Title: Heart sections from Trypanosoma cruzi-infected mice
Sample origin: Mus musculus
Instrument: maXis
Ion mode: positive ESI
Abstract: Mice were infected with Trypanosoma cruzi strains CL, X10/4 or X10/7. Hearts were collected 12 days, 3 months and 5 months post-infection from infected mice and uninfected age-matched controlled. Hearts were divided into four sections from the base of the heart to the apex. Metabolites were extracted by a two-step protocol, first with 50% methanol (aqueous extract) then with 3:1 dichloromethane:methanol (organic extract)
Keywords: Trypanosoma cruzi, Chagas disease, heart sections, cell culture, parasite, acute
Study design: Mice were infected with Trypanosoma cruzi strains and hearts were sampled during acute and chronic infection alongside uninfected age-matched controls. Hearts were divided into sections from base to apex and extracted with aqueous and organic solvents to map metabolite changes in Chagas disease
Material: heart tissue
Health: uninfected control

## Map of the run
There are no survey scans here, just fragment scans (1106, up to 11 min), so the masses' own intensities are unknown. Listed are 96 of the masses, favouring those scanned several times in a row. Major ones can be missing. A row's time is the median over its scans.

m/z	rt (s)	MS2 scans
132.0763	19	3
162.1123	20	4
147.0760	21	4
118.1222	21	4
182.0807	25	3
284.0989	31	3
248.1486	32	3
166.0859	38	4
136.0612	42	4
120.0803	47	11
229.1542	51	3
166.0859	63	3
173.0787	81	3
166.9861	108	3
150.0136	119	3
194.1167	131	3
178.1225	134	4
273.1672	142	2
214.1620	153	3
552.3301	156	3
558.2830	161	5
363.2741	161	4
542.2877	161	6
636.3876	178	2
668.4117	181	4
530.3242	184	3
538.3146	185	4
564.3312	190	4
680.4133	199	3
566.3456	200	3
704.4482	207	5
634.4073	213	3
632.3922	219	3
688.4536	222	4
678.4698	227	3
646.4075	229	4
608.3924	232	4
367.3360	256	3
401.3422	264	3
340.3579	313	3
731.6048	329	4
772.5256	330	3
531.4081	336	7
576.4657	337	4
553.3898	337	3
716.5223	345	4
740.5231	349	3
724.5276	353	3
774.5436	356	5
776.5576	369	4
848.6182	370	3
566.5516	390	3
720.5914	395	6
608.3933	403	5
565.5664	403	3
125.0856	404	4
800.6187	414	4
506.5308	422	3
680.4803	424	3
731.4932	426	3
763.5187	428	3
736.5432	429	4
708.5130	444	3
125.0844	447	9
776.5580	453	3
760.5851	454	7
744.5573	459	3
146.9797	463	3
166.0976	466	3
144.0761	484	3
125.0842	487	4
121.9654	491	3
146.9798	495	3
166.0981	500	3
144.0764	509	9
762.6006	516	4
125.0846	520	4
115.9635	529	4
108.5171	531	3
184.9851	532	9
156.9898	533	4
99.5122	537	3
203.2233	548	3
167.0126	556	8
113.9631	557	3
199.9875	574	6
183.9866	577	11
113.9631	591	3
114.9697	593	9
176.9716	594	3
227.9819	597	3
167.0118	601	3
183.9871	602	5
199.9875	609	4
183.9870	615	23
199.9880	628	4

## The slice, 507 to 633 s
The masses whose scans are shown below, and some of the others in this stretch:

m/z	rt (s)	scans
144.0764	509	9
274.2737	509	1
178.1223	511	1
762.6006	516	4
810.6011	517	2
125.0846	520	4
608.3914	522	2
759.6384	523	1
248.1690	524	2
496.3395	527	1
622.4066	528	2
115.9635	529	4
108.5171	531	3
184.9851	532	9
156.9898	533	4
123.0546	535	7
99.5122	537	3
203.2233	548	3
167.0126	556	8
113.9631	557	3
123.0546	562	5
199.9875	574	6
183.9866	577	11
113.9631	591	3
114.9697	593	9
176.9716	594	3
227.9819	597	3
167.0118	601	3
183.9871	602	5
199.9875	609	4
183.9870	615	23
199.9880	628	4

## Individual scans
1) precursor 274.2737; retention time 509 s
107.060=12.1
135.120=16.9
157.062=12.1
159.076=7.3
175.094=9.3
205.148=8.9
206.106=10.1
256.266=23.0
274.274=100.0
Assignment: Best ion formula, uncertain: C16H36NO2+. A better scan would help confirm this.

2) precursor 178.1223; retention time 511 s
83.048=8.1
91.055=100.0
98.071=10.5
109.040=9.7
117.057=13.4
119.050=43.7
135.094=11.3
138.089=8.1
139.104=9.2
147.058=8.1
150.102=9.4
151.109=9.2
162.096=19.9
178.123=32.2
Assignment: Likely formula C11H15NO ([M+H]+, ion C11H16NO+). (p = 0.93).
Peak formulas, by exact mass: 178.123: C11H16NO+ (precursor) | 151.109: C10H15O+ | 138.089: C8H12NO+ | 91.055: C7H7+ | 83.048: C5H7O+

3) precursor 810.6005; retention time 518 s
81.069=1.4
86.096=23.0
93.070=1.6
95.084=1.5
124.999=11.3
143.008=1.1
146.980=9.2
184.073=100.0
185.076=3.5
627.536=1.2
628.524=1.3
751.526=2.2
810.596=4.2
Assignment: Likely formula C46H84NO8P ([M+H]+, ion C46H85NO8P+). (p = 0.93). Class: Glycerophospholipids.
Peak formulas, by exact mass: 810.596: C46H85NO8P+ (precursor) | 86.096: C5H12N+

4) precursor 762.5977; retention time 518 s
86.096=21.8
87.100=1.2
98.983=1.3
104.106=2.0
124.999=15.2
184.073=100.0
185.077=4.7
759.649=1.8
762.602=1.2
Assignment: phosphatidylcholine; PC 34:0; C42H84NO8P; [M+H]+. Only the total of carbons and double bonds is known.
Peak formulas, by exact mass: 762.602: C42H85NO8P+ (precursor) | 86.096: C5H12N+

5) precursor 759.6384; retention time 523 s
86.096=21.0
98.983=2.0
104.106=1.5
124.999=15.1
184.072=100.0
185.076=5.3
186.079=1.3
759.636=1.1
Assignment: SM 38:1;O2, C43H87N2O6P, [M+H]+; sphingomyelin by its class-specific fragments.
Peak formulas, by exact mass: 759.636: C43H88N2O6P+ (precursor) | 86.096: C5H12N+

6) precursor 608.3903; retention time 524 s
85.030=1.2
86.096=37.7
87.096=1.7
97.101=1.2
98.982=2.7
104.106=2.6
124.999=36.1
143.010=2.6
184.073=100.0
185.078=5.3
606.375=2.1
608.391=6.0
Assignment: Likely formula C30H58NO9P ([M+H]+, ion C30H59NO9P+). (p = 0.95). Class: Glycerophospholipids.
Peak formulas, by exact mass: 608.391: C30H59NO9P+ (precursor) | 86.096: C5H12N+

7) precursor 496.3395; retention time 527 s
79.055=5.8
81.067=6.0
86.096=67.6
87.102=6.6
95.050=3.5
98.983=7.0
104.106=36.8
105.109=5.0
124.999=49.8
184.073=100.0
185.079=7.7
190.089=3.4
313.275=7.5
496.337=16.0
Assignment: LPC 16:0, C24H50NO7P, [M+H]+; lysophosphatidylcholine by its class-specific fragments.
Peak formulas, by exact mass: 496.337: C24H51NO7P+ (precursor) | 185.079: C9H13O4+ | 104.106: C5H14NO+ | 98.983: H4O4P+ | 86.096: C5H12N+ | 79.055: C6H7+

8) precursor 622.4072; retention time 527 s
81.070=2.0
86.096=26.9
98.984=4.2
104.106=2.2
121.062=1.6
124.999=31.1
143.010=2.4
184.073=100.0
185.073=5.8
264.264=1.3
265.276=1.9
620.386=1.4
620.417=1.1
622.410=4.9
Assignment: Likely formula C31H61NO9P ([M]+, ion C31H61NO9P+). (p = 0.95). Class: Glycerophospholipids.
Peak formulas, by exact mass: 622.410: C31H61NO9P+ (precursor) | 98.984: H4O4P+ | 86.096: C5H12N+

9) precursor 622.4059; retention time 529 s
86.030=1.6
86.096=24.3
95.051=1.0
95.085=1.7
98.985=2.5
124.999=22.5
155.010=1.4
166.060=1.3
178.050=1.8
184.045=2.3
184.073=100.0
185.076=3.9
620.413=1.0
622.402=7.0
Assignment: Likely formula C31H61NO9P ([M]+, ion C31H61NO9P+). (p = 0.95). Class: Glycerophospholipids.
Peak formulas, by exact mass: 622.402: C31H61NO9P+ (precursor) | 86.096: C5H12N+

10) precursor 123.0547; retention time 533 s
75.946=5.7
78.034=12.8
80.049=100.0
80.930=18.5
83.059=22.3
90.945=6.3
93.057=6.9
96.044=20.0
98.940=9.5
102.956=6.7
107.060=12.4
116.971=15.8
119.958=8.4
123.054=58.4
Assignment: Best structure, with high confidence: Nicotinamide, NC(=O)c1cccnc1 (C6H6N2O, [M+H]+). (p = 0.91).
Peak formulas, by exact mass: 123.054: C6H7N2O+ (precursor) | 96.044: C5H6NO+ | 80.049: C5H6N+ | 78.034: C5H4N+
Ranked candidates for C6H6N2O [M+H]+: Nicotinamide, NC(=O)c1cccnc1: 0.91 | none of these: 0.09

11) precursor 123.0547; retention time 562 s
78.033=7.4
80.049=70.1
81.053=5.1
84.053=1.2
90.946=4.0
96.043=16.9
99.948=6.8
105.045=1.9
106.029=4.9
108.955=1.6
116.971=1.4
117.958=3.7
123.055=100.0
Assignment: Best structure, with high confidence: Nicotinamide, NC(=O)c1cccnc1 (C6H6N2O, [M+H]+). (p = 0.96). Class: Pyridines and derivatives.
Peak formulas, by exact mass: 123.055: C6H7N2O+ (precursor) | 106.029: C6H4NO+ | 96.043: C5H6NO+ | 80.049: C5H6N+ | 78.033: C5H4N+
Ranked candidates for C6H6N2O [M+H]+: Nicotinamide, NC(=O)c1cccnc1: 0.96 | none of these: 0.04

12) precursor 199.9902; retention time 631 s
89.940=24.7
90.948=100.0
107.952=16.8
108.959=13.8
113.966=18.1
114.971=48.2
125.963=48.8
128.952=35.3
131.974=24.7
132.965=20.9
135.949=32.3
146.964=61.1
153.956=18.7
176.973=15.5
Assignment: Likely inorganic or metal-containing ion. (p = 0.80)

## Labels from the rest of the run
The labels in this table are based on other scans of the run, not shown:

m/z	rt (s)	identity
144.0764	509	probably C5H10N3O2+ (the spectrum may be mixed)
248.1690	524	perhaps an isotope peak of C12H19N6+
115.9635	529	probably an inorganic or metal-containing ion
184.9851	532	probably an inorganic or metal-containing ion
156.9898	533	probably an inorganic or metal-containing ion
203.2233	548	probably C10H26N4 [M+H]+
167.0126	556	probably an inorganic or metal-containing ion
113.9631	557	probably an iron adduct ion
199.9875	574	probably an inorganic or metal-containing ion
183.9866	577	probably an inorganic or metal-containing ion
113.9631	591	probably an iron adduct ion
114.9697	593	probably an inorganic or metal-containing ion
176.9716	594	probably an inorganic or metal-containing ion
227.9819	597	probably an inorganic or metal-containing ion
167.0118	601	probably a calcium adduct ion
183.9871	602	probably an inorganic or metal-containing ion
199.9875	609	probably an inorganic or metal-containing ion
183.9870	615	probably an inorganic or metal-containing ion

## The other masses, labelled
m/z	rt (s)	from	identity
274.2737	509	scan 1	tentatively C16H36NO2+
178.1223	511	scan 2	probably C11H15NO [M+H]+
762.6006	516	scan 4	PC 34:0, C42H84NO8P [M+H]+
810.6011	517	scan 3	probably C46H84NO8P [M+H]+
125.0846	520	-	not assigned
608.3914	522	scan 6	probably C30H58NO9P [M+H]+
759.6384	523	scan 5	SM 38:1;O2, C43H87N2O6P [M+H]+
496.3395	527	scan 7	LPC 16:0, C24H50NO7P [M+H]+
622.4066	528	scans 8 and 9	probably C31H61NO9P [M]+
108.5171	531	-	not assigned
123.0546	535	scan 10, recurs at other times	Nicotinamide, C6H6N2O [M+H]+ (perhaps background, or a peak's tail)
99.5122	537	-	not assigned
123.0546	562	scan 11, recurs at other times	Nicotinamide, C6H6N2O [M+H]+ (perhaps background, or a peak's tail)
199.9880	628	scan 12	probably an inorganic or metal-containing ion